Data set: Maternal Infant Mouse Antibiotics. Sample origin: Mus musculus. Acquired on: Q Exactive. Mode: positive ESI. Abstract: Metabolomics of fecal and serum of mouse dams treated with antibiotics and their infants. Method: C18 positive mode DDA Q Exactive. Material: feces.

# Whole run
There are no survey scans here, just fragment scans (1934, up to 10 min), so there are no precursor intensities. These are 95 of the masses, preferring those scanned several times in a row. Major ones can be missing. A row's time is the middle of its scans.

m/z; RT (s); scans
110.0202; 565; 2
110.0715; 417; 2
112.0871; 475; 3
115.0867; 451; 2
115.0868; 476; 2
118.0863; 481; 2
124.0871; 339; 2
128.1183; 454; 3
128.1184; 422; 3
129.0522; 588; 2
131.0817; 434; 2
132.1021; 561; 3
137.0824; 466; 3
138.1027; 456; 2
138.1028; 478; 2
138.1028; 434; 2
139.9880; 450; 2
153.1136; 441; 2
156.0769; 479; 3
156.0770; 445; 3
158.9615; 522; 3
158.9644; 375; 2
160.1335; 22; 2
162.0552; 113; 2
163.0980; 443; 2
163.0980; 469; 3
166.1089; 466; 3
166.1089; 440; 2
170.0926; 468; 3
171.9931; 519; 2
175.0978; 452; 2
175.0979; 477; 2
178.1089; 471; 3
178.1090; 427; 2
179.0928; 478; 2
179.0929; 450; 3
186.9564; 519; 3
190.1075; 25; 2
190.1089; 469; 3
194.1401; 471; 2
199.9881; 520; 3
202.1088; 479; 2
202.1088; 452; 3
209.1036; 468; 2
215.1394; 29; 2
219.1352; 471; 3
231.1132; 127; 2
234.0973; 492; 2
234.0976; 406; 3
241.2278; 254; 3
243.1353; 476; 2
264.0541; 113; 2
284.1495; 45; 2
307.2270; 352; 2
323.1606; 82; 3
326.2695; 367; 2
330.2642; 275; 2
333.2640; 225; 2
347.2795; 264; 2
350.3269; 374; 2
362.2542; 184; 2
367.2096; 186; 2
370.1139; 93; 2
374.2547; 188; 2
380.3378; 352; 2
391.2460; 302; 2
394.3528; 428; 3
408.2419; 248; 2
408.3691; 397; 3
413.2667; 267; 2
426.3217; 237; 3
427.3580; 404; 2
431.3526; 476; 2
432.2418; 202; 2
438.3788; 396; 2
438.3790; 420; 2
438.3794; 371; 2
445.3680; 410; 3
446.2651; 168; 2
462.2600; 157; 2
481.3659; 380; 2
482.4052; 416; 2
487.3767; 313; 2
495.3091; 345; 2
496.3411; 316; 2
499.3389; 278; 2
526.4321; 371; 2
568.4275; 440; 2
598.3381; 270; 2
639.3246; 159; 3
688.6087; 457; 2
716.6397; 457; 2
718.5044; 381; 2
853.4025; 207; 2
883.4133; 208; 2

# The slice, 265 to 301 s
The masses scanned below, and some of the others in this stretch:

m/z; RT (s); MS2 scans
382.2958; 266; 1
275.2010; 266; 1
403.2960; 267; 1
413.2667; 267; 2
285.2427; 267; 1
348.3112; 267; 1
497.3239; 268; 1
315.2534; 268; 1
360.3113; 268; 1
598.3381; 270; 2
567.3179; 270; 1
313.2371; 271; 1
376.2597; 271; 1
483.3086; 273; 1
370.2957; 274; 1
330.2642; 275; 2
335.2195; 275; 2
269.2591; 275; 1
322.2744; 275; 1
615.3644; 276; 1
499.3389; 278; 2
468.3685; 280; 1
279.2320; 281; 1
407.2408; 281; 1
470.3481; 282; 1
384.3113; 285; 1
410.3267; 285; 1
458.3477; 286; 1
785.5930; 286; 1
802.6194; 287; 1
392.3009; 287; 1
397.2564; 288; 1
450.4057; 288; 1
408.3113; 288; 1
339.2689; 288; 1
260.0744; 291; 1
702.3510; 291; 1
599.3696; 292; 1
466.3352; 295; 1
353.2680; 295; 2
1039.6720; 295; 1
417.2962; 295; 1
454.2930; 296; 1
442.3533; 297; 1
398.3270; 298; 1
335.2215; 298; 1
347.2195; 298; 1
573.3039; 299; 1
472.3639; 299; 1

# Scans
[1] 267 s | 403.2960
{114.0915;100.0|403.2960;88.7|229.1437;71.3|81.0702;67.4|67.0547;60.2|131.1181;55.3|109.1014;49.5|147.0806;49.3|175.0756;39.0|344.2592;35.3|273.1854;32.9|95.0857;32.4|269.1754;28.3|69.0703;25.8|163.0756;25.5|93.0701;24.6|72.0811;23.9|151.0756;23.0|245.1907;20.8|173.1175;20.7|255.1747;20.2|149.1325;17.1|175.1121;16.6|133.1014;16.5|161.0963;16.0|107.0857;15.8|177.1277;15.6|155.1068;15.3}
Best ion formula, uncertain: C24H39N2O3+.
Peak formulas, by exact mass:
403.2960 C24H39N2O3+ precursor
344.2592 C22H34NO2+ loss of C2H5NO
273.1854 C18H25O2+
255.1747 C18H23O+
245.1907 C17H25O+
177.1277 C12H17O+
175.1121 C12H15O+
175.0756 C11H11O2+
173.1175 C9H17O3+
163.0756 C10H11O2+
161.0963 C11H13O+
155.1068 C9H15O2+
151.0756 C9H11O2+
149.1325 C11H17+
147.0806 C10H11O+
133.1014 C10H13+
131.1181 C6H15N2O+
114.0915 C6H12NO+
109.1014 C8H13+
107.0857 C8H11+
95.0857 C7H11+
93.0701 C7H9+
81.0702 C6H9+
72.0811 C4H10N+
69.0703 C5H9+
67.0547 C5H7+

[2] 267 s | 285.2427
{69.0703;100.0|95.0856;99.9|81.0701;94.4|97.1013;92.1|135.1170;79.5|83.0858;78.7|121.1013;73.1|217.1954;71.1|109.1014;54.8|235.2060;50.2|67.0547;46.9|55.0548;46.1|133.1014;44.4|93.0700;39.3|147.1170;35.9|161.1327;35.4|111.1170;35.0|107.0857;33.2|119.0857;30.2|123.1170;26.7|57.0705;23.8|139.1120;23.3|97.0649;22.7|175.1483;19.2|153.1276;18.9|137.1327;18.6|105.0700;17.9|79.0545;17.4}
Ion formula C17H33O3+; adduct and structure open. Likely class: Fatty Acyls.
Peak formulas, by exact mass:
235.2060 C16H27O+
217.1954 C16H25+
153.1276 C10H17O+
147.1170 C11H15+
139.1120 C9H15O+
137.1327 C10H17+
135.1170 C10H15+
133.1014 C10H13+
123.1170 C9H15+
121.1013 C9H13+
119.0857 C9H11+
111.1170 C8H15+
109.1014 C8H13+
107.0857 C8H11+
105.0700 C8H9+
97.1013 C7H13+
97.0649 C6H9O+
95.0856 C7H11+
93.0700 C7H9+
83.0858 C6H11+
81.0701 C6H9+
79.0545 C6H7+
69.0703 C5H9+
67.0547 C5H7+
57.0705 C4H9+
55.0548 C4H7+

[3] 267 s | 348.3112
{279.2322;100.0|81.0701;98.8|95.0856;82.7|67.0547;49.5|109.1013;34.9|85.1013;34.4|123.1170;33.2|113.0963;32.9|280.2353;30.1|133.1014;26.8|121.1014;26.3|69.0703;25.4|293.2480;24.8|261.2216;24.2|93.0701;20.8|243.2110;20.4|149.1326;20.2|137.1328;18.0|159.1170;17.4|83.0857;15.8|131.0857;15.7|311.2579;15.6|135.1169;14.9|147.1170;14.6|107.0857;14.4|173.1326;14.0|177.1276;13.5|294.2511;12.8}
Best ion formula, uncertain: C19H42NO4+.
Peak formulas, by exact mass:
177.1276 C12H17O+
173.1326 C13H17+
159.1170 C12H15+
149.1326 C11H17+
147.1170 C11H15+
137.1328 C10H17+
135.1169 C10H15+
133.1014 C10H13+
131.0857 C10H11+
123.1170 C9H15+
121.1014 C9H13+
113.0963 C7H13O+
109.1013 C8H13+
107.0857 C8H11+
95.0856 C7H11+
93.0701 C7H9+
85.1013 C6H13+
83.0857 C6H11+
81.0701 C6H9+
69.0703 C5H9+
67.0547 C5H7+

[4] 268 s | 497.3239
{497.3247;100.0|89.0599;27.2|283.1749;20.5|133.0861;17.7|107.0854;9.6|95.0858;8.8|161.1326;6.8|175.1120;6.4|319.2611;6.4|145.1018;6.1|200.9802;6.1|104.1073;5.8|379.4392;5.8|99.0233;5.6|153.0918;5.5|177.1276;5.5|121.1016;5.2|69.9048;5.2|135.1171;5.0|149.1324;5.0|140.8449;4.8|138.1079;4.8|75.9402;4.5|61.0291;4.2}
Likely formula C29H46O5 ([M+Na]+, ion C29H46NaO5+). This ion alone may not settle the call.
Peak formulas, by exact mass:
497.3247 C29H46NaO5+ precursor
319.2611 C19H36NaO2+
177.1276 C12H17O+
175.1120 C12H15O+
161.1326 C12H17+
153.0918 C9H13O2+
149.1324 C11H17+
145.1018 C11H13+
135.1171 C10H15+
121.1016 C9H13+
107.0854 C8H11+
95.0858 C7H11+
61.0291 C2H5O2+

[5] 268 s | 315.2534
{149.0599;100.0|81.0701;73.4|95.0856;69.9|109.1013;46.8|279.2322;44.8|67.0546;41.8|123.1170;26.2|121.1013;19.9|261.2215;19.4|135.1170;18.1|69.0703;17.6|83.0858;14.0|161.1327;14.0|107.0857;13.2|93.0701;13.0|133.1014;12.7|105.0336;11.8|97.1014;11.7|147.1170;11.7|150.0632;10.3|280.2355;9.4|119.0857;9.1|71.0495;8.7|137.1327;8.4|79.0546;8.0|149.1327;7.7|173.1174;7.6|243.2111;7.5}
Ion formula C18H35O4+; adduct and structure open. Likely class: Fatty Acyls.
Peak formulas, by exact mass:
279.2322 C18H31O2+ loss of 2 H2O
261.2215 C18H29O+ loss of 3 H2O
243.2111 C18H27+
173.1174 C9H17O3+
161.1327 C12H17+
149.1327 C11H17+
147.1170 C11H15+
137.1327 C10H17+
135.1170 C10H15+
133.1014 C10H13+
123.1170 C9H15+
121.1013 C9H13+
119.0857 C9H11+
109.1013 C8H13+
107.0857 C8H11+
105.0336 C7H5O+
97.1014 C7H13+
95.0856 C7H11+
93.0701 C7H9+
83.0858 C6H11+
81.0701 C6H9+
79.0546 C6H7+
71.0495 C4H7O+
69.0703 C5H9+
67.0546 C5H7+

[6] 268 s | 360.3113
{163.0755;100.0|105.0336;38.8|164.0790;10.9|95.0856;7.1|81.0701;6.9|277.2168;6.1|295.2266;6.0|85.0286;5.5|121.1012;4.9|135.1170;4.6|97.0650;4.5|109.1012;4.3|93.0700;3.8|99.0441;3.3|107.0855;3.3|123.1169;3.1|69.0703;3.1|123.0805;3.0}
Tentative formulas, best first: C20H42NO4+, score 0.76. If right, neutral C20H38O4, [M+NH4]+. Under C20H42NO4+: fragments: 135.1170 C10H15+, 121.1012 C9H13+, 109.1012 C8H13+, 105.0336 C7H5O+, 97.0650 C6H9O+, 95.0856 C7H11+, 85.0286 C4H5O2+, 81.0701 C6H9+. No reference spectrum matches.

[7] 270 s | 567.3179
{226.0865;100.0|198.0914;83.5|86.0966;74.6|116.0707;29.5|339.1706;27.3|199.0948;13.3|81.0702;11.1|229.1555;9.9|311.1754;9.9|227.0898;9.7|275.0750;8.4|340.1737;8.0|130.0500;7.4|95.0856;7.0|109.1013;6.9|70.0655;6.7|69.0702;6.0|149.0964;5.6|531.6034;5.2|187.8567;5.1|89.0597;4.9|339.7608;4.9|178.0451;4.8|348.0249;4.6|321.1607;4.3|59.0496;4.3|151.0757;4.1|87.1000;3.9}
Fragments with one fitting formula: 149.0964 C10H13O+, 130.0500 C5H8NO3+, 116.0707 C5H10NO2+, 109.1013 C8H13+, 95.0856 C7H11+, 86.0966 C5H12N+, 81.0702 C6H9+, 70.0655 C4H8N+, 69.0702 C5H9+. Often a marker: 86.0966 (leucine or isoleucine immonium); isomers are possible. Tentative formulas, best first: C31H43N4O6+, score 0.13. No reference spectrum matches.

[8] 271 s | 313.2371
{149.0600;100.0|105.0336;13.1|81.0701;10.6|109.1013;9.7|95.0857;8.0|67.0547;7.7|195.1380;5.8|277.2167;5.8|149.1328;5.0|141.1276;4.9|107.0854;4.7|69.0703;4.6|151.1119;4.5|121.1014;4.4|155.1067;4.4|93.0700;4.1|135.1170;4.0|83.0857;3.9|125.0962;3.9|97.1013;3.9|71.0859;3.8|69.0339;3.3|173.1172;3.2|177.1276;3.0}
Likely formula C18H32O4 ([M+H]+, ion C18H33O4+). A better scan would help confirm this.
Peak formulas, by exact mass:
277.2167 C18H29O2+ loss of 2 H2O
195.1380 C12H19O2+
155.1067 C9H15O2+
151.1119 C10H15O+
149.1328 C11H17+
149.0600 C9H9O2+
141.1276 C9H17O+
135.1170 C10H15+
121.1014 C9H13+
109.1013 C8H13+
107.0854 C8H11+
105.0336 C7H5O+
95.0857 C7H11+
93.0700 C7H9+
81.0701 C6H9+
69.0703 C5H9+
67.0547 C5H7+

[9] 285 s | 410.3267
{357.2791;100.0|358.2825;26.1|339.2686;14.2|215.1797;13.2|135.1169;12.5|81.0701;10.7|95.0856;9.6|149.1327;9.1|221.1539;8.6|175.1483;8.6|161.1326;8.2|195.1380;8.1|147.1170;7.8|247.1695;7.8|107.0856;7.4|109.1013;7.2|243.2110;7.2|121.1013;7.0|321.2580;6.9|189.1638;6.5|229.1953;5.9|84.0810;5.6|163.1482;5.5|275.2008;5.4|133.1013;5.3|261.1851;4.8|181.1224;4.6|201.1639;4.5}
Ion formula C24H44NO4+; adduct and structure open. Likely class: Steroids and steroid derivatives.
Peak formulas, by exact mass:
357.2791 C24H37O2+ loss of 2 H2O + NH3
339.2686 C24H35O+
321.2580 C24H33+
221.1539 C14H21O2+
215.1797 C16H23+
201.1639 C15H21+
195.1380 C12H19O2+
189.1638 C14H21+
181.1224 C11H17O2+
175.1483 C13H19+
163.1482 C12H19+
161.1326 C12H17+
149.1327 C11H17+
147.1170 C11H15+
135.1169 C10H15+
133.1013 C10H13+
121.1013 C9H13+
109.1013 C8H13+
107.0856 C8H11+
95.0856 C7H11+
81.0701 C6H9+

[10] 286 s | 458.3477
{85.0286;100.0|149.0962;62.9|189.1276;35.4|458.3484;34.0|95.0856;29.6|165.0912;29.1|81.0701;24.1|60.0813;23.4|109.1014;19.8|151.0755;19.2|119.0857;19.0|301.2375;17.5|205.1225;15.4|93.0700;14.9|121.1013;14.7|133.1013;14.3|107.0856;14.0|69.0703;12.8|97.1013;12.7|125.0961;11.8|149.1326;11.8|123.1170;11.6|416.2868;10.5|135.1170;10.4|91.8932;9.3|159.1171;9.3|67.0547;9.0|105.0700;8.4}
Level 3: CAR 18:1;O2 | C25H47NO6 | [M+H]+.
Peak formulas, by exact mass:
458.3484 C25H48NO6+ precursor
301.2375 C17H33O4+
205.1225 C13H17O2+
189.1276 C13H17O+
165.0912 C10H13O2+
159.1171 C12H15+
151.0755 C9H11O2+
149.1326 C11H17+
149.0962 C10H13O+
135.1170 C10H15+
133.1013 C10H13+
125.0961 C8H13O+
123.1170 C9H15+
121.1013 C9H13+
119.0857 C9H11+
109.1014 C8H13+
107.0856 C8H11+
105.0700 C8H9+
97.1013 C7H13+
95.0856 C7H11+
93.0700 C7H9+
85.0286 C4H5O2+
81.0701 C6H9+
69.0703 C5H9+
67.0547 C5H7+
60.0813 C3H10N+

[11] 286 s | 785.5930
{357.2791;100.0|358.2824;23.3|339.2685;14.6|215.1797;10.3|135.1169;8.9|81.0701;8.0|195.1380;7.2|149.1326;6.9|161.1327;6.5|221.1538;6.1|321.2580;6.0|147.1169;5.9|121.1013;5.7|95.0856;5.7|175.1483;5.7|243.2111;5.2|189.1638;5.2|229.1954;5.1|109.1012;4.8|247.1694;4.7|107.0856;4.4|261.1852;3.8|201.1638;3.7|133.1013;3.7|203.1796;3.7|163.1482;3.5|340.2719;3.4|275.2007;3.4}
Ion formula C48H81O8+; adduct and structure open. Likely class: Steroids and steroid derivatives.
Peak formulas, by exact mass:
357.2791 C24H37O2+
339.2685 C24H35O+
321.2580 C24H33+
247.1694 C16H23O2+
243.2111 C18H27+
229.1954 C17H25+
221.1538 C14H21O2+
215.1797 C16H23+
195.1380 C12H19O2+
189.1638 C14H21+
175.1483 C13H19+
161.1327 C12H17+
149.1326 C11H17+
147.1169 C11H15+
135.1169 C10H15+
121.1013 C9H13+
109.1012 C8H13+
107.0856 C8H11+
95.0856 C7H11+
81.0701 C6H9+

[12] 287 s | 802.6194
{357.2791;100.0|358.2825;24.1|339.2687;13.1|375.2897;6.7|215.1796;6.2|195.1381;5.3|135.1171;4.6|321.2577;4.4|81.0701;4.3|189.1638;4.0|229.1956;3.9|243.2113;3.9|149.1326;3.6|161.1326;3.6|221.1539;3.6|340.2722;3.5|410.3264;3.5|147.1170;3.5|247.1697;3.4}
[2M+NH4]+ of C24H40O4; a weak lead is ChenoDeoxyCholic acid, CC(CCC(=O)O)C1CCC2C3C(O)CC4CC(O)CCC4(C)C3CCC12C or something close to it. Likely class: Steroids and steroid derivatives. This ion alone may not settle the call.
Peak formulas, by exact mass:
375.2897 C24H39O3+
357.2791 C24H37O2+
339.2687 C24H35O+
321.2577 C24H33+
215.1796 C16H23+
195.1381 C12H19O2+
189.1638 C14H21+
135.1171 C10H15+
81.0701 C6H9+

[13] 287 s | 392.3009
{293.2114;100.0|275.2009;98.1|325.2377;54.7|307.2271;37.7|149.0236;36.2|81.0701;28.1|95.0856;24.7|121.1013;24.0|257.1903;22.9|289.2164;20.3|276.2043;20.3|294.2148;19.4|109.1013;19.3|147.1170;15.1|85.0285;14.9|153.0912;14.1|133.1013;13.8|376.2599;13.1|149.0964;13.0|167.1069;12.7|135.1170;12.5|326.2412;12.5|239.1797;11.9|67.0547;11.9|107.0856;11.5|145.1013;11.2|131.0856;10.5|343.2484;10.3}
Likely formula C20H38O6 ([M+NH4]+, ion C20H42NO6+). Likely class: Fatty Acyls.
Peak formulas, by exact mass:
343.2484 C19H35O5+
325.2377 C19H33O4+
307.2271 C19H31O3+
293.2114 C18H29O3+
289.2164 C19H29O2+
275.2009 C18H27O2+
167.1069 C10H15O2+
153.0912 C9H13O2+
149.0964 C10H13O+
147.1170 C11H15+
145.1013 C11H13+
135.1170 C10H15+
133.1013 C10H13+
131.0856 C10H11+
121.1013 C9H13+
109.1013 C8H13+
107.0856 C8H11+
95.0856 C7H11+
85.0285 C4H5O2+
81.0701 C6H9+
67.0547 C5H7+
Candidates for C20H38O6 [M+NH4]+, with the chance of each:
Dimethyl (+/-)-phloionate, COC(=O)CCCCCCCC(O)C(O)CCCCCCCC(=O)OC 0.20
not listed 0.80

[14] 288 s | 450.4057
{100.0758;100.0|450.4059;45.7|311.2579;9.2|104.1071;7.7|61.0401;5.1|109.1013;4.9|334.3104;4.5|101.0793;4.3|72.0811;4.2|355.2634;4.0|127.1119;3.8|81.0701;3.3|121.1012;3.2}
Likely formula C27H51N3O2 ([M+H]+, ion C27H52N3O2+). Likely class: Carboxylic acids and derivatives.
Peak formulas, by exact mass:
450.4059 C27H52N3O2+ precursor
334.3104 C22H40NO+
109.1013 C8H13+
104.1071 C5H14NO+
100.0758 C5H10NO+
72.0811 C4H10N+
Candidates for C27H51N3O2 [M+H]+, with the chance of each:
CCCCCC=CCC=CCCCCCCCC(=O)NCCCCNCCCNC(C)=O (in silico) 0.15
not listed 0.85

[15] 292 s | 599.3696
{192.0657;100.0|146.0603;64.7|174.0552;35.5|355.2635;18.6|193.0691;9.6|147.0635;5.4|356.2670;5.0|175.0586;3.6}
Likely formula C34H47NO7 ([M+NH4]+, ion C34H51N2O7+). Likely class: Steroids and steroid derivatives.
Peak formulas, by exact mass:
355.2635 C24H35O2+
192.0657 C10H10NO3+
174.0552 C10H8NO2+
146.0603 C9H8NO+
Candidates for C34H47NO7 [M+NH4]+, with the chance of each:
CC(CCC(=O)O)C1CCC2C3C(O)CC4CC(OC(=O)CC5C(=O)Nc6ccccc65)CCC4(C)C3CC(O)C12C (in silico) 0.15
not listed 0.85

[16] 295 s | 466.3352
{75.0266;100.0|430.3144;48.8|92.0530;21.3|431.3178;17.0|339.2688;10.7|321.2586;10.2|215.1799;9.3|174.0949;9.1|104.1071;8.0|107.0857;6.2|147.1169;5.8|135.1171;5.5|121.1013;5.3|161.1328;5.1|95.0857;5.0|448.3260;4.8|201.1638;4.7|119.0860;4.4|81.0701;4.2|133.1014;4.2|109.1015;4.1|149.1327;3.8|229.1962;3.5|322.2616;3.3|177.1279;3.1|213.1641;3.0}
Likely formula C27H47NO3S ([M+H]+, ion C27H48NO3S+). Likely class: Steroids and steroid derivatives.
Peak formulas, by exact mass:
448.3260 C27H46NO2S+ loss of H2O
430.3144 C27H44NOS+ loss of 2 H2O
339.2688 C24H35O+
321.2586 C24H33+
215.1799 C16H23+
201.1638 C15H21+
174.0949 C8H16NOS+
161.1328 C12H17+
147.1169 C11H15+
135.1171 C10H15+
133.1014 C10H13+
121.1013 C9H13+
119.0860 C9H11+
109.1015 C8H13+
107.0857 C8H11+
104.1071 C5H14NO+
95.0857 C7H11+
92.0530 C3H10NS+
81.0701 C6H9+
75.0266 C3H7S+
Candidates for C27H47NO3S [M+H]+, with the chance of each:
CSCCNC(=O)CCC(C)C1CCC2C3CCC4CC(O)CCC4(C)C3CC(O)C12C 0.43
CSCCNC(=O)CCC(C)C1CCC2C3C(O)CC4CC(O)CCC4(C)C3CCC12C 0.19
not listed 0.38

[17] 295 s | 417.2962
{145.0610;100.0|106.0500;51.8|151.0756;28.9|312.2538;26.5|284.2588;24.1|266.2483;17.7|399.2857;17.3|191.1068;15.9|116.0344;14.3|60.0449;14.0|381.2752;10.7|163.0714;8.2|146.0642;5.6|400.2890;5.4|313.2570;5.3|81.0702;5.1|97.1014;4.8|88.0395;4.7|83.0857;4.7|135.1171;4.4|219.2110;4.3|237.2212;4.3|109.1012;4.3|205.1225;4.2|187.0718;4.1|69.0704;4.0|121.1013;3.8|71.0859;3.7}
Likely formula C21H40N2O6 ([M+H]+, ion C21H41N2O6+). Likely class: Carboxylic acids and derivatives.
Peak formulas, by exact mass:
399.2857 C21H39N2O5+ loss of H2O
381.2752 C21H37N2O4+ loss of 2 H2O
312.2538 C18H34NO3+
284.2588 C17H34NO2+
266.2483 C17H32NO+
237.2212 C16H29O+
219.2110 C16H27+
205.1225 C13H17O2+
191.1068 C12H15O2+
187.0718 C7H11N2O4+
163.0714 C5H11N2O4+
151.0756 C9H11O2+
145.0610 C5H9N2O3+
135.1171 C10H15+
116.0344 C4H6NO3+
109.1012 C8H13+
106.0500 C3H8NO3+
97.1014 C7H13+
88.0395 C3H6NO2+
83.0857 C6H11+
81.0702 C6H9+
69.0704 C5H9+
60.0449 C2H6NO+
Candidates for C21H40N2O6 [M+H]+, with the chance of each:
CCCCCCCCCCCCCC(O)CC(=O)NCC(=O)NC(CO)C(=O)O (in silico) 0.15
CC(C)CCCCCCCCCCC(O)CC(=O)NCC(=O)NC(CO)C(=O)O (in silico) 0.06
not listed 0.79

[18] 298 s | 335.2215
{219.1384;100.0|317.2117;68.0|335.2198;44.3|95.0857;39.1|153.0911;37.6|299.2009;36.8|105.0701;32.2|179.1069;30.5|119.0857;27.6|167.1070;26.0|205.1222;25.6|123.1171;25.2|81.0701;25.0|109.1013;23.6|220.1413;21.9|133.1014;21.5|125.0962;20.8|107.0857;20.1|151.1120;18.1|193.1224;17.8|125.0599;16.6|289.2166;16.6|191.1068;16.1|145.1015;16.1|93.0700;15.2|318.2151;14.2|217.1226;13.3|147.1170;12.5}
Likely formula C20H30O4 ([M+H]+, ion C20H31O4+).
Peak formulas, by exact mass:
335.2198 C20H31O4+ precursor
317.2117 C20H29O3+ loss of H2O
299.2009 C20H27O2+ loss of 2 H2O
289.2166 C19H29O2+ loss of CH2O2
219.1384 C14H19O2+
217.1226 C14H17O2+
205.1222 C13H17O2+
193.1224 C12H17O2+
191.1068 C12H15O2+
179.1069 C11H15O2+
167.1070 C10H15O2+
153.0911 C9H13O2+
151.1120 C10H15O+
147.1170 C11H15+
145.1015 C11H13+
133.1014 C10H13+
125.0962 C8H13O+
125.0599 C7H9O2+
123.1171 C9H15+
119.0857 C9H11+
109.1013 C8H13+
107.0857 C8H11+
105.0701 C8H9+
95.0857 C7H11+
93.0700 C7H9+
81.0701 C6H9+
Candidates for C20H30O4 [M+H]+, with the chance of each:
14-deoxyandrographolide, C=C1CCC2C(C)(CO)C(O)CCC2(C)C1CCC1=CCOC1=O 0.43
C=C1C(=O)C(O)=CC2C1(C)CCC(C)C2(C)CCC(C)CC(=O)O 0.07
not listed 0.50

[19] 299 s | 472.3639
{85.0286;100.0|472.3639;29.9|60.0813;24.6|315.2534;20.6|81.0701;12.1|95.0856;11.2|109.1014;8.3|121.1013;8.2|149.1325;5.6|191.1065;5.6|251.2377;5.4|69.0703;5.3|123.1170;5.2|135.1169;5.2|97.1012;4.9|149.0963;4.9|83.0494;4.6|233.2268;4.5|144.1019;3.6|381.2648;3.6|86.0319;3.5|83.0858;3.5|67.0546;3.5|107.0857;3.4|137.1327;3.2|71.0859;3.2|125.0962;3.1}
CAR 19:1;O2, C26H49NO6, [M+H]+; acylcarnitine by its class-specific fragments.
Peak formulas, by exact mass:
472.3639 C26H50NO6+ precursor
315.2534 C18H35O4+
251.2377 C17H31O+
233.2268 C17H29+
191.1065 C12H15O2+
149.1325 C11H17+
149.0963 C10H13O+
135.1169 C10H15+
123.1170 C9H15+
121.1013 C9H13+
109.1014 C8H13+
97.1012 C7H13+
95.0856 C7H11+
85.0286 C4H5O2+
83.0494 C5H7O+
81.0701 C6H9+
69.0703 C5H9+
60.0813 C3H10N+

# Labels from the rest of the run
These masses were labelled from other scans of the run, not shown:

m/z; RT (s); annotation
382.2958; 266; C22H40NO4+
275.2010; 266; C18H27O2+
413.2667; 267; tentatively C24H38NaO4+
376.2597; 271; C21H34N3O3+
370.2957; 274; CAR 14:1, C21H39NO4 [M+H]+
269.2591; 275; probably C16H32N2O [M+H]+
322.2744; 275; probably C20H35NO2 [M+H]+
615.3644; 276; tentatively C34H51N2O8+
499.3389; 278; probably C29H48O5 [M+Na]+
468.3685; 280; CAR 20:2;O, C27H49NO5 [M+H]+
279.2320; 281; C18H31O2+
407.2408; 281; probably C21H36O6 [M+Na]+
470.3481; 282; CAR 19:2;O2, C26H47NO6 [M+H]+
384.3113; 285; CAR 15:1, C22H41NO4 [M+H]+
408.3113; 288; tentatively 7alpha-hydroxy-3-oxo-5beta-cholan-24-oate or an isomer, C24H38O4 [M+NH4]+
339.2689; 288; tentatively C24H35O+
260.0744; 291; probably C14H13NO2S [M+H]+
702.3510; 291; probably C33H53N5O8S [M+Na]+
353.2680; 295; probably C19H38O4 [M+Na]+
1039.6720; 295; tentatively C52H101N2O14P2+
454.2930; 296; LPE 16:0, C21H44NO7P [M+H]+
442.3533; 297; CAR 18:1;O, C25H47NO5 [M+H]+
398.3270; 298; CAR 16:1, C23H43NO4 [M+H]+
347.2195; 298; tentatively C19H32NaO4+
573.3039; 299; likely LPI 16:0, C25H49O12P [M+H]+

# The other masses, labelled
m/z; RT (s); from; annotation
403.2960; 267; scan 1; tentatively C24H39N2O3+
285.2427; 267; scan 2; C17H33O3+
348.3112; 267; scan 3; tentatively C19H42NO4+
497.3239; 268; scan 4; probably C29H46O5 [M+Na]+
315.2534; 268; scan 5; C18H35O4+
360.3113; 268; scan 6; unknown
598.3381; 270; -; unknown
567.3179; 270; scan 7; unknown
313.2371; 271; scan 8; probably C18H32O4 [M+H]+
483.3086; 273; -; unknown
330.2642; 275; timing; probably [M+NH4]+ of the molecule that gives 313.2371 (C18H32O4)
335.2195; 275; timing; probably [M+Na]+ of the molecule that gives 313.2371 (C18H32O4)
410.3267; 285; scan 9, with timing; probably [M+NH4]+ of the molecule that gives 802.6194 (tentatively ChenoDeoxyCholic acid or an isomer)
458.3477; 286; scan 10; CAR 18:1;O2, C25H47NO6 [M+H]+
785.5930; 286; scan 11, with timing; probably [2M+H]+ of the molecule that gives 802.6194 (tentatively ChenoDeoxyCholic acid or an isomer)
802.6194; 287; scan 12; tentatively ChenoDeoxyCholic acid or an isomer, C24H40O4 [2M+NH4]+
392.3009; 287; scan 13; probably C20H38O6 [M+NH4]+
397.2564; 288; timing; probably [M+Na]+ of the molecule that gives 392.3009 (C20H38O6)
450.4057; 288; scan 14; probably C27H51N3O2 [M+H]+
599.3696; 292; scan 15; probably C34H47NO7 [M+NH4]+
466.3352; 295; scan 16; probably C27H47NO3S [M+H]+
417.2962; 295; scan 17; probably C21H40N2O6 [M+H]+
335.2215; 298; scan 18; probably C20H30O4 [M+H]+
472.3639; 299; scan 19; CAR 19:1;O2, C26H49NO6 [M+H]+

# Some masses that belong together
- At 271 s, 3 masses probably come from one molecule, C18H32O4: 313.2371 [M+H]+, 335.2195 [M+Na]+ and 330.2642 [M+NH4]+.
- At 287 s, 3 masses probably come from one molecule, tentatively ChenoDeoxyCholic acid or an isomer (C24H40O4): 802.6194 [2M+NH4]+, 410.3267 [M+NH4]+ and 785.5930 [2M+H]+.
- At 287 s, 2 masses probably come from one molecule, C20H38O6: 392.3009 [M+NH4]+ and 397.2564 [M+Na]+.